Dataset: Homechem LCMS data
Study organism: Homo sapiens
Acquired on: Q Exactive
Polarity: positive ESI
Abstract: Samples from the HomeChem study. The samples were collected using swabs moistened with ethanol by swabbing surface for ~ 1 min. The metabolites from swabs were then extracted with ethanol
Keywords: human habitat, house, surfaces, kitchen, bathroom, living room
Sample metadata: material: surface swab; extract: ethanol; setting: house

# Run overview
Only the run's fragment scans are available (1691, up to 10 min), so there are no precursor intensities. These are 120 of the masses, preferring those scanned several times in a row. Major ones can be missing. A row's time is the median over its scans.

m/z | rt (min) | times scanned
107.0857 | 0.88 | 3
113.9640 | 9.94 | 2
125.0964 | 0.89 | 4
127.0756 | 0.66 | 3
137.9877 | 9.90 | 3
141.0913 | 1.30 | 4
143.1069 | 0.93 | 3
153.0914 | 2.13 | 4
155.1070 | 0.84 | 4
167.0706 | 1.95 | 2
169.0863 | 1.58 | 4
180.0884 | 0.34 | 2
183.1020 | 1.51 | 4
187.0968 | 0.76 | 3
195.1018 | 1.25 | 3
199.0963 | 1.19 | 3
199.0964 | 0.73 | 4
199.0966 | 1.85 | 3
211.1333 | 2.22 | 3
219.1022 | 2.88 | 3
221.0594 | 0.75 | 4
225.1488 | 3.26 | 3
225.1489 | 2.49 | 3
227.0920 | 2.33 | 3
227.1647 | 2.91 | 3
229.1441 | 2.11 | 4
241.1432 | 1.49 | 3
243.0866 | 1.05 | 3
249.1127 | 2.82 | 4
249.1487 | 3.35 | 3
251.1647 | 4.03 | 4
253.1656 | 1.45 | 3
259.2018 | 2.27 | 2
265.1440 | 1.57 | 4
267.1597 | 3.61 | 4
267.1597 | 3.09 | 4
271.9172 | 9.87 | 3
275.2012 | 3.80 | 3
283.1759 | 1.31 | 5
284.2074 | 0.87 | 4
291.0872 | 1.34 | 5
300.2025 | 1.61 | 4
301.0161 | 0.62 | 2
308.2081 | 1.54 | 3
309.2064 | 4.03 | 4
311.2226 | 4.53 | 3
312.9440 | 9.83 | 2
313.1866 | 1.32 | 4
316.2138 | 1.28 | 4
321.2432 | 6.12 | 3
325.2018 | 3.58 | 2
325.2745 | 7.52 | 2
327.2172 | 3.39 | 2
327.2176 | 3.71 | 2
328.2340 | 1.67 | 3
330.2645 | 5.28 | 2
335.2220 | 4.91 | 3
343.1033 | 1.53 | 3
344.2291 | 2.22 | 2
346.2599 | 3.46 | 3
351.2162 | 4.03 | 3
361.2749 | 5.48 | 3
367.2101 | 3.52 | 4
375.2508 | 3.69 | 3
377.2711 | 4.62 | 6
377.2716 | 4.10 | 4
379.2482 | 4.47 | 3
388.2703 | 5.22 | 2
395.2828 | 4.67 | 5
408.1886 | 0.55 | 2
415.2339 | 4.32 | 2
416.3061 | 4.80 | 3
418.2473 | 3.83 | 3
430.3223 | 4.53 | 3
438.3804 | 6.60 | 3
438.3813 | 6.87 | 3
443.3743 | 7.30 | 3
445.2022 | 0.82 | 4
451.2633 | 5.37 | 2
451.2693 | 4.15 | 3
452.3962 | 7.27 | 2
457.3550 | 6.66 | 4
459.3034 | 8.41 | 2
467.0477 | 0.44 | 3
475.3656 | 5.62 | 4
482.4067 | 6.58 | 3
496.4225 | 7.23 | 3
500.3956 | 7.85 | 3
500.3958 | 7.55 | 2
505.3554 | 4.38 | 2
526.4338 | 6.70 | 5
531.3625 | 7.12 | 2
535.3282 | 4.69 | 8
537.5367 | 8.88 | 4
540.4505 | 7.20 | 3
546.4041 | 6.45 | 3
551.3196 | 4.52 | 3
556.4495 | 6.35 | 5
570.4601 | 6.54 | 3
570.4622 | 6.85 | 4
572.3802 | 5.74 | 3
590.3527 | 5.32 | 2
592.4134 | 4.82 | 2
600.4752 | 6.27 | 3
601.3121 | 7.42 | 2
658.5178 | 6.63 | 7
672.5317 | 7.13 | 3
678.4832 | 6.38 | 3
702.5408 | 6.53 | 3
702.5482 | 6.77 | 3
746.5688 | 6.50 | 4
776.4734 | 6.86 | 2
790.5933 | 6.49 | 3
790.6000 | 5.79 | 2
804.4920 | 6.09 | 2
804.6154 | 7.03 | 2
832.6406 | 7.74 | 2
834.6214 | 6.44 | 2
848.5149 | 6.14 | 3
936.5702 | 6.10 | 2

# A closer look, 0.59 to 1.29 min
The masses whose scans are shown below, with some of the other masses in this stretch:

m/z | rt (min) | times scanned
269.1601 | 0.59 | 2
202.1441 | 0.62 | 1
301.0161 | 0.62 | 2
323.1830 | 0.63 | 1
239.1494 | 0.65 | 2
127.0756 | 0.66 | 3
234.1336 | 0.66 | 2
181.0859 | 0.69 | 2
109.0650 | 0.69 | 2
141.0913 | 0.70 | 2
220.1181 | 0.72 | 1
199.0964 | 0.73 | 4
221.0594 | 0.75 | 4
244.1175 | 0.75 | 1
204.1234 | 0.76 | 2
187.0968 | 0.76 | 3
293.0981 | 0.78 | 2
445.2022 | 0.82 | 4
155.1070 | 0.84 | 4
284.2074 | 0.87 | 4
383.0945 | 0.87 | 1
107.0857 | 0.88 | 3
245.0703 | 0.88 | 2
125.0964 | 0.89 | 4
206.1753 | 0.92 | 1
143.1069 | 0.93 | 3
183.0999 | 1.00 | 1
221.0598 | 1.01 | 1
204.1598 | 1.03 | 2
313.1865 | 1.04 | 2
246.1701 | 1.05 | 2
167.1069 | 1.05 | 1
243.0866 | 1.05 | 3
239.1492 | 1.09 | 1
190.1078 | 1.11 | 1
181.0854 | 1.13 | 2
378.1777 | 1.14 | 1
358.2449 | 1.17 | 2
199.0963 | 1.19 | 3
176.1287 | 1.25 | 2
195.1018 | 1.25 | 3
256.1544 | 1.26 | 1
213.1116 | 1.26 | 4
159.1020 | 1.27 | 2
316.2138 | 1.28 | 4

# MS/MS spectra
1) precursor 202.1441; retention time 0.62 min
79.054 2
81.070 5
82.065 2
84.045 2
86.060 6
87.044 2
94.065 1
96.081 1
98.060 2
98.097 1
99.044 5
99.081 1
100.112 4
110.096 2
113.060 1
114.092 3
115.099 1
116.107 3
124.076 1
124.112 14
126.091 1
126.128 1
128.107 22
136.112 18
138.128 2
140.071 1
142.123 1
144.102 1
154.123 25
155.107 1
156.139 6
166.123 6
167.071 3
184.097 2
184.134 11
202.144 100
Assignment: The ion is C10H20NO3+. Estimated probability 0.98.
Assigned peaks: m/z 79.054 C6H7+ | m/z 81.070 C6H9+ loss of C4H11NO3 | m/z 82.065 C5H8N+ loss of C5H12O3 | m/z 84.045 C4H6NO+ loss of C6H14O2 | m/z 86.060 C4H8NO+ loss of C6H12O2 | m/z 87.044 C4H7O2+ loss of C6H13NO | m/z 94.065 C6H8N+ | m/z 96.081 C6H10N+ loss of C4H10O3 | m/z 98.060 C5H8NO+ loss of C5H12O2 | m/z 98.097 C6H12N+ loss of C4H8O3 | m/z 99.044 C5H7O2+ loss of C5H13NO | m/z 99.081 C6H11O+ loss of C4H9NO2 | m/z 100.112 C6H14N+ loss of C4H6O3 | m/z 110.096 C7H12N+ loss of C3H8O3 | m/z 113.060 C6H9O2+ loss of C4H11NO | m/z 114.092 C6H12NO+ loss of C4H8O2 | m/z 116.107 C6H14NO+ loss of C4H6O2 | m/z 124.076 C7H10NO+ | m/z 124.112 C8H14N+ loss of C2H6O3 | m/z 126.091 C7H12NO+ loss of C3H8O2 | m/z 126.128 C8H16N+ loss of C2H4O3 | m/z 128.107 C7H14NO+ loss of C3H6O2 | m/z 136.112 C9H14N+ | m/z 138.128 C9H16N+ loss of CH2O2 + H2O | m/z 140.071 C7H10NO2+ | m/z 142.123 C8H16NO+ loss of C2H4O2 | m/z 144.102 C7H14NO2+ loss of C3H6O | m/z 154.123 C9H16NO+ loss of CH4O2 | m/z 155.107 C9H15O2+ loss of CH5NO | m/z 156.139 C9H18NO+ loss of CH2O2 | m/z 166.123 C10H16NO+ loss of 2 H2O | m/z 184.134 C10H18NO2+ loss of H2O | m/z 202.144 C10H20NO3+ precursor

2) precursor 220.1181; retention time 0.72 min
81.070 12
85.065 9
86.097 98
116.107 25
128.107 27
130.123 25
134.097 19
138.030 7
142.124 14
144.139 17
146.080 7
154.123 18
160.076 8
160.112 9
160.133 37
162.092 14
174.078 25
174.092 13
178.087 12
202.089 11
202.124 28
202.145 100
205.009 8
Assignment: Likely formula C9H17NO5 ([M+H]+, ion C9H18NO5+). This scan alone may not settle the call. Estimated probability 0.82.
Candidates for C9H17NO5 [M+H]+, with the chance of each: 13% pantothenic acid, CC(C)(CO)C(O)C(=O)NCCC(=O)O | 3% 4-amino-2-hydroxy-2-(2-methylpropyl)pentanedioic acid, CC(C)CC(O)(CC(N)C(=O)O)C(=O)O | 84% something else
Assigned peaks: m/z 81.070 C6H9+ loss of C3H9NO5 | m/z 85.065 C5H9O+ loss of C4H9NO4 | m/z 86.097 C5H12N+ loss of C4H6O5 | m/z 116.107 C6H14NO+ loss of C3H4O4 | m/z 128.107 C7H14NO+ loss of C2H4O4 | m/z 130.123 C7H16NO+ loss of C2H2O4 | m/z 142.124 C8H16NO+ loss of CH2O4

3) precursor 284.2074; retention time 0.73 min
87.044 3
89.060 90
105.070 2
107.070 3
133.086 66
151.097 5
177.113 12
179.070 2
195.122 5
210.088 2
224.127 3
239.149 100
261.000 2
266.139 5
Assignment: [M+NH4]+ of C12H26O6; best candidate, uncertain: 3,6,9,12,15-Pentaoxaheptadecan-1-ol, CCOCCOCCOCCOCCOCCO. Estimated probability 0.54. Likely class: Organooxygen compounds.
Candidates for C12H26O6 [M+NH4]+, with the chance of each: 54% 3,6,9,12,15-Pentaoxaheptadecan-1-ol, CCOCCOCCOCCOCCOCCO | 46% something else
Assigned peaks: m/z 89.060 C4H9O2+ | m/z 133.086 C6H13O3+ | m/z 151.097 C6H15O4+ loss of C6H15NO2 | m/z 195.122 C8H19O5+ loss of C4H11NO | m/z 239.149 C10H23O6+ loss of C2H7N

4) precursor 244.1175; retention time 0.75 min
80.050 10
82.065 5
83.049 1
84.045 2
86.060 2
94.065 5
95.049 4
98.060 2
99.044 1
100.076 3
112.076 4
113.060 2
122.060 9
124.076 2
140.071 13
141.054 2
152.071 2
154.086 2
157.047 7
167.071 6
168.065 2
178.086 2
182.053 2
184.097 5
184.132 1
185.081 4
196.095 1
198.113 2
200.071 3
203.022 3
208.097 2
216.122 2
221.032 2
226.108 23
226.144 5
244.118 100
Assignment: The ion is C11H18NO5+. Estimated probability 0.98.
Assigned peaks: m/z 80.050 C5H6N+ loss of C6H12O5 | m/z 82.065 C5H8N+ loss of C6H10O5 | m/z 83.049 C5H7O+ loss of C6H11NO4 | m/z 84.045 C4H6NO+ loss of C7H12O4 | m/z 86.060 C4H8NO+ loss of C7H10O4 | m/z 94.065 C6H8N+ loss of C5H10O5 | m/z 95.049 C6H7O+ loss of C5H11NO4 | m/z 98.060 C5H8NO+ loss of C6H10O4 | m/z 99.044 C5H7O2+ loss of C6H11NO3 | m/z 100.076 C5H10NO+ loss of C6H8O4 | m/z 112.076 C6H10NO+ loss of C5H8O4 | m/z 113.060 C6H9O2+ loss of C5H9NO3 | m/z 122.060 C7H8NO+ loss of C4H10O4 | m/z 124.076 C7H10NO+ loss of C4H8O4 | m/z 140.071 C7H10NO2+ loss of C4H8O3 | m/z 141.054 C7H9O3+ loss of C4H9NO2 | m/z 152.071 C8H10NO2+ loss of C3H8O3 | m/z 154.086 C8H12NO2+ loss of C3H6O3 | m/z 167.071 C9H11O3+ loss of C2H7NO2 | m/z 178.086 C10H12NO2+ | m/z 184.097 C9H14NO3+ loss of C2H4O2 | m/z 185.081 C9H13O4+ loss of C2H5NO | m/z 198.113 C10H16NO3+ loss of CH2O2 | m/z 208.097 C11H14NO3+ loss of 2 H2O | m/z 226.108 C11H16NO4+ loss of H2O | m/z 244.118 C11H18NO5+ precursor

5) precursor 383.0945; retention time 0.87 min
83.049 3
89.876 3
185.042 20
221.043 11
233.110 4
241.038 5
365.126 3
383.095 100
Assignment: Likely formula C15H20O10 ([M+Na]+, ion C15H20NaO10+). Estimated probability 0.95.
Candidates for C15H20O10 [M+Na]+, with the chance of each: 9% Glucosyringic acid, COc1cc(C(=O)O)cc(OC)c1OC1OC(CO)C(O)C(O)C1O | 8% Benzoic acid + 1O, 2MeO, O-Hex, COc1cc(C(=O)OC2OC(CO)C(O)C(O)C2O)cc(OC)c1O | 4% COc1cc(C(=O)OC2OC(CO)C(O)C(O)C2O)cc(O)c1OC | 79% something else
Assigned peaks: m/z 83.049 C5H7O+ | m/z 185.042 C6H10NaO5+ loss of C9H10O5 | m/z 221.043 C9H10NaO5+ loss of C6H10O5 | m/z 383.095 C15H20NaO10+ precursor

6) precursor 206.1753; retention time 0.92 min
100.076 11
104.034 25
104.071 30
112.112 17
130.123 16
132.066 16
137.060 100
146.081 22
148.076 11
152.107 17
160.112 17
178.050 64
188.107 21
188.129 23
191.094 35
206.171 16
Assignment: Ion formula probably C10H24NO3+. This scan alone may not settle the call.

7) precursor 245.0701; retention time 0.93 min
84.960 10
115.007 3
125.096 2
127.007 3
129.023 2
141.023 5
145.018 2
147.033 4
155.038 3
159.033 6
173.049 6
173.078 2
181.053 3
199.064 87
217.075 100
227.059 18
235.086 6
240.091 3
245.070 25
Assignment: Likely metal adduct ion. Estimated probability 0.85.

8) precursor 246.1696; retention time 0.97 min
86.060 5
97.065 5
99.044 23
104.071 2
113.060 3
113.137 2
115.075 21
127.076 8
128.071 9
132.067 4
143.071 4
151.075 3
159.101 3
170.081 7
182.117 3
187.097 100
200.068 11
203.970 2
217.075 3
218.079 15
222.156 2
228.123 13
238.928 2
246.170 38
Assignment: Likely formula C12H24NO4 ([M]+, ion C12H24NO4+). Estimated probability 0.87. Likely class: Organonitrogen compounds.
Assigned peaks: m/z 86.060 C4H8NO+ loss of C8H16O3 | m/z 97.065 C6H9O+ loss of C6H15NO3 | m/z 99.044 C5H7O2+ loss of C7H17NO2 | m/z 115.075 C6H11O2+ loss of C6H13NO2 | m/z 127.076 C7H11O2+ loss of C5H13NO2 | m/z 128.071 C6H10NO2+ loss of C6H14O2 | m/z 187.097 C9H15O4+ loss of C3H9N | m/z 246.170 C12H24NO4+ precursor

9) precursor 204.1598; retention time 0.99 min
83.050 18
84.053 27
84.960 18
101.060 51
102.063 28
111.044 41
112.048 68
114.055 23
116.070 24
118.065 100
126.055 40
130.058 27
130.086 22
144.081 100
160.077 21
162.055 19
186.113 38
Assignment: Ion formula probably C10H22NO3+.

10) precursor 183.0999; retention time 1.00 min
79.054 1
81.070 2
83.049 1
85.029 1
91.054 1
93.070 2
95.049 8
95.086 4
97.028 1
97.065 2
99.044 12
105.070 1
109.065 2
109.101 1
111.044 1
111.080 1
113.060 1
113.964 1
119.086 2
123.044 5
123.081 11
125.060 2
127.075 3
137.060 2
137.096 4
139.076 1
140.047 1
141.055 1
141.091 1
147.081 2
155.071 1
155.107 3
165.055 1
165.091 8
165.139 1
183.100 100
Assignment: Small ions: 141.091 C8H13O2+, 141.055 C7H9O3+, 137.096 C9H13O+, 127.075 C7H11O2+, 125.060 C7H9O2+, 123.081 C8H11O+, 123.044 C7H7O2+, 119.086 C9H11+, 113.060 C6H9O2+, 111.080 C7H11O+, 111.044 C6H7O2+, 109.101 C8H13+, 109.065 C7H9O+, 105.070 C8H9+, 99.044 C5H7O2+, 97.065 C6H9O+, 95.086 C7H11+, 95.049 C6H7O+, 85.029 C4H5O2+, 83.049 C5H7O+, 79.054 C6H7+. No confident formula. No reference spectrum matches.

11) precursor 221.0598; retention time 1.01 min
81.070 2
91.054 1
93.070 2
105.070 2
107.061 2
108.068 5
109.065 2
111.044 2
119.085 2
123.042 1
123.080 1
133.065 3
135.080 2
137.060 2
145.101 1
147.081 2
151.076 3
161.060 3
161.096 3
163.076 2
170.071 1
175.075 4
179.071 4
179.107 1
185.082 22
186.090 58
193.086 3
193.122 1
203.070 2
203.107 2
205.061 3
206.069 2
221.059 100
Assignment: Likely formula C10H9ClN4 ([M+H]+, ion C10H10ClN4+). This scan alone may not settle the call. Estimated probability 0.76.
Assigned peaks: m/z 185.082 C10H9N4+ loss of HCl | m/z 186.090 C10H10N4+• | m/z 221.059 C10H10ClN4+ precursor

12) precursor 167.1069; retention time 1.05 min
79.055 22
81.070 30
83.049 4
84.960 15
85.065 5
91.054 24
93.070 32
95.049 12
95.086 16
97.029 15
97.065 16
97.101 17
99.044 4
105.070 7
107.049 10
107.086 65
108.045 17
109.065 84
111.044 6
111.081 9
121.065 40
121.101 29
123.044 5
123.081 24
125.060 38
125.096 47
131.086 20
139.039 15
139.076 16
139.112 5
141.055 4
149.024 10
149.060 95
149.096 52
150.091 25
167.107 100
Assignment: The ion is C10H15O2+. Estimated probability 1.00.
Assigned peaks: m/z 79.055 C6H7+ loss of C4H8O2 | m/z 81.070 C6H9+ loss of C4H6O2 | m/z 83.049 C5H7O+ loss of C5H8O | m/z 85.065 C5H9O+ loss of C5H6O | m/z 91.054 C7H7+ loss of C3H8O2 | m/z 93.070 C7H9+ loss of C3H6O2 | m/z 95.049 C6H7O+ loss of C4H8O | m/z 95.086 C7H11+ loss of C3H4O2 | m/z 97.029 C5H5O2+ loss of C5H10 | m/z 97.065 C6H9O+ loss of C4H6O | m/z 97.101 C7H13+ loss of C3H2O2 | m/z 99.044 C5H7O2+ loss of C5H8 | m/z 105.070 C8H9+ loss of C2H6O2 | m/z 107.049 C7H7O+ loss of C3H8O | m/z 107.086 C8H11+ loss of C2H4O2 | m/z 109.065 C7H9O+ loss of C3H6O | m/z 111.044 C6H7O2+ loss of C4H8 | m/z 111.081 C7H11O+ loss of C3H4O | m/z 121.065 C8H9O+ loss of C2H6O | m/z 121.101 C9H13+ loss of CH2O2 | m/z 123.044 C7H7O2+ loss of C3H8 | m/z 123.081 C8H11O+ loss of C2H4O | m/z 125.060 C7H9O2+ loss of C3H6 | m/z 131.086 C10H11+ loss of 2 H2O | m/z 139.076 C8H11O2+ loss of C2H4 | m/z 139.112 C9H15O+ loss of CO | m/z 149.096 C10H13O+ loss of H2O | m/z 167.107 C10H15O2+ precursor

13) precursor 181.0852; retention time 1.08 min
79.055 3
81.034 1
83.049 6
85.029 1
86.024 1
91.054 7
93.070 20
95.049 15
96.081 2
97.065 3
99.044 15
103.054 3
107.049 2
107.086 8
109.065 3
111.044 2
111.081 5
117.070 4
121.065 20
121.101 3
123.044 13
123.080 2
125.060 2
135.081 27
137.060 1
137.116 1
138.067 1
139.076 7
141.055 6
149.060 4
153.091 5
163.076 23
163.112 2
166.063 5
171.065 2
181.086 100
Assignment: Neutral losses: H2O to 163.076, CH2O2 to 135.081, C2H4O2 to 121.065, C2H2O3 to 107.086. Small ions: 141.055 C7H9O3+, 135.081 C9H11O+, 125.060 C7H9O2+, 123.080 C8H11O+, 123.044 C7H7O2+, 121.101 C9H13+, 121.065 C8H9O+, 117.070 C9H9+, 111.081 C7H11O+, 111.044 C6H7O2+, 109.065 C7H9O+, 107.086 C8H11+, 107.049 C7H7O+, 103.054 C8H7+, 99.044 C5H7O2+, 97.065 C6H9O+, 95.049 C6H7O+, 93.070 C7H9+, 91.054 C7H7+, 83.049 C5H7O+, 81.034 C5H5O+, 79.055 C6H7+. Often a marker: 91.054 (benzyl or tropylium); isomers are possible. No confident formula. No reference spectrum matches.

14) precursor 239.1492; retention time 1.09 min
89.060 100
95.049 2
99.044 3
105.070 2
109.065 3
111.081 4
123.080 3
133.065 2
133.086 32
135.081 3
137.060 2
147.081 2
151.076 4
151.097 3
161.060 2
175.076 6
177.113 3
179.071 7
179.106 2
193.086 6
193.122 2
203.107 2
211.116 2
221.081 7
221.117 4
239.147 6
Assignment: [M+H]+ of C10H22O6; best candidate, uncertain: pentaethylene glycol, OCCOCCOCCOCCOCCO. Estimated probability 0.52. Likely class: Organooxygen compounds.
Candidates for C10H22O6 [M+H]+, with the chance of each: 52% pentaethylene glycol, OCCOCCOCCOCCOCCO | 4% 2-[2-[1-[2-(2-hydroxyethoxy)ethoxy]ethoxy]ethoxy]ethanol, CC(OCCOCCO)OCCOCCO | 44% something else
Assigned peaks: m/z 89.060 C4H9O2+ loss of C6H14O4 | m/z 111.081 C7H11O+ | m/z 133.086 C6H13O3+ loss of C4H10O3 | m/z 151.076 C9H11O2+ | m/z 239.147 C10H23O6+ precursor

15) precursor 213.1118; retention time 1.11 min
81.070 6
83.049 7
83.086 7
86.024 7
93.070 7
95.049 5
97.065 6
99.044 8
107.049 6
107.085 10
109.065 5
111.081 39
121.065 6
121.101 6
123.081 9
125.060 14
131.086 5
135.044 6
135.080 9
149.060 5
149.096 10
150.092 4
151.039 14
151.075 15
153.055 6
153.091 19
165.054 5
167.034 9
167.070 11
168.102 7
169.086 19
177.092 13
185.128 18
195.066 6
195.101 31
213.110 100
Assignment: Neutral losses: H2O to 195.101, 2 H2O to 177.092, C2H6O to 167.070, C2H4O2 to 153.091. Small ions: 153.055 C8H9O3+, 150.092 C9H12NO+, 149.096 C10H13O+, 135.080 C9H11O+, 125.060 C7H9O2+, 123.081 C8H11O+, 121.101 C9H13+, 121.065 C8H9O+, 111.081 C7H11O+, 107.085 C8H11+, 107.049 C7H7O+, 99.044 C5H7O2+, 97.065 C6H9O+, 95.049 C6H7O+, 93.070 C7H9+, 83.086 C6H11+, 83.049 C5H7O+, 81.070 C6H9+. No confident formula. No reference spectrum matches.

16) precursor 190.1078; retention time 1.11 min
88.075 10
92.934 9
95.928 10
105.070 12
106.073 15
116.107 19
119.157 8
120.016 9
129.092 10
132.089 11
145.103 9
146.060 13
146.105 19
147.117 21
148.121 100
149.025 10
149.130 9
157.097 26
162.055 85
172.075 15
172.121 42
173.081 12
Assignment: Ion formula probably C8H16NO4+. This scan alone may not settle the call.

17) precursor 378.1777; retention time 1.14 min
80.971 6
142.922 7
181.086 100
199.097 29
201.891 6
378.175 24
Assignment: Ion formula probably C16H28NO9+. This scan alone may not settle the call. Estimated probability 0.80.
Assigned peaks: m/z 181.086 C10H13O3+ loss of C6H15NO6 | m/z 199.097 C10H15O4+ loss of C6H13NO5 | m/z 378.175 C16H28NO9+ precursor

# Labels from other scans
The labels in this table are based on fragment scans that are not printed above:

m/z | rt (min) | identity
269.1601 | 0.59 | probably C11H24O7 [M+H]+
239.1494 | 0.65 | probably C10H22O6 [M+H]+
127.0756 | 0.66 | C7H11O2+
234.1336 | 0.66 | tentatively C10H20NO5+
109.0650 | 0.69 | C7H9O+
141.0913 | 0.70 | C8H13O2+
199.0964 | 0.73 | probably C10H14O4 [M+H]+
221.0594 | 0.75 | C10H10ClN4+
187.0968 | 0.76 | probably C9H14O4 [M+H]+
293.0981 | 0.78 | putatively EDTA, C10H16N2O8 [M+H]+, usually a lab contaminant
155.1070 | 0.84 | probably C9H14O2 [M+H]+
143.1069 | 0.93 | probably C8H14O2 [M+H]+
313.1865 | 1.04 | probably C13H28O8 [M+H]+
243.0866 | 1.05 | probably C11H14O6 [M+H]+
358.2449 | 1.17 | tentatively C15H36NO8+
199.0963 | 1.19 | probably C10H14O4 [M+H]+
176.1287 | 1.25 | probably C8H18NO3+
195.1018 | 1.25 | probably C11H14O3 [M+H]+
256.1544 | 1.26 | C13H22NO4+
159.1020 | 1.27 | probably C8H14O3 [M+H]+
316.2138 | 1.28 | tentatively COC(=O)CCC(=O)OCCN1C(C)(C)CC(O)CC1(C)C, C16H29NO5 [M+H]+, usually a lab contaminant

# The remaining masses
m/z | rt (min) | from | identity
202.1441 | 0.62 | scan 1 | C10H20NO3+
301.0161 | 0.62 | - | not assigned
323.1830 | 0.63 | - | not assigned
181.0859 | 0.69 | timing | probably [M+H-H2O]+ of the molecule that gives 199.0964 (C10H14O4)
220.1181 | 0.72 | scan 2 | probably C9H17NO5 [M+H]+
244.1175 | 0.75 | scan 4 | C11H18NO5+
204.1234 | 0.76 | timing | probably [M+NH4]+ of the molecule that gives 187.0968 (C9H14O4)
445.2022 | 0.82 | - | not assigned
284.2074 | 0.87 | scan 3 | tentatively 3,6,9,12,15-Pentaoxaheptadecan-1-ol, C12H26O6 [M+NH4]+, usually a lab contaminant
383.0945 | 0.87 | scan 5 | probably C15H20O10 [M+Na]+
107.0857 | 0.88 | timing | probably [M+H-2H2O]+ of the molecule that gives 143.1069 (C8H14O2)
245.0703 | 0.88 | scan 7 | probably a metal adduct ion
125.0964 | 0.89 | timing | probably [M+H-H2O]+ of the molecule that gives 143.1069 (C8H14O2)
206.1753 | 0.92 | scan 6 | tentatively C10H24NO3+
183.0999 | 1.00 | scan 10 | not assigned
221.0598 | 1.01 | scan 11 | probably C10H9ClN4 [M+H]+
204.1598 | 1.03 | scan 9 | tentatively C10H22NO3+
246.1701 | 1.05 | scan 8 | probably C12H24NO4 [M]+
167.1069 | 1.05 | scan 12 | C10H15O2+
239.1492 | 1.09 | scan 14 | tentatively pentaethylene glycol, C10H22O6 [M+H]+, usually a lab contaminant
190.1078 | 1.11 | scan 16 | tentatively C8H16NO4+
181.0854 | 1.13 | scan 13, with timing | probably [M+H-H2O]+ of the molecule that gives 199.0963 (C10H14O4)
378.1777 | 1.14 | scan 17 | tentatively C16H28NO9+
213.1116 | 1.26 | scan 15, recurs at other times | not assigned (perhaps background, or a peak's tail)

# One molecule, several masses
- At 0.73 min, 2 masses probably come from one molecule, C10H14O4: 199.0964 [M+H]+ and 181.0859 [M+H-H2O]+.
- At 0.76 min, 2 masses probably come from one molecule, C9H14O4: 187.0968 [M+H]+ and 204.1234 [M+NH4]+.
- At 0.93 min, 3 masses probably come from one molecule, C8H14O2: 143.1069 [M+H]+, 125.0964 [M+H-H2O]+ and 107.0857 [M+H-2H2O]+.
- At 1.19 min, 2 masses probably come from one molecule, C10H14O4: 199.0963 [M+H]+ and 181.0854 [M+H-H2O]+.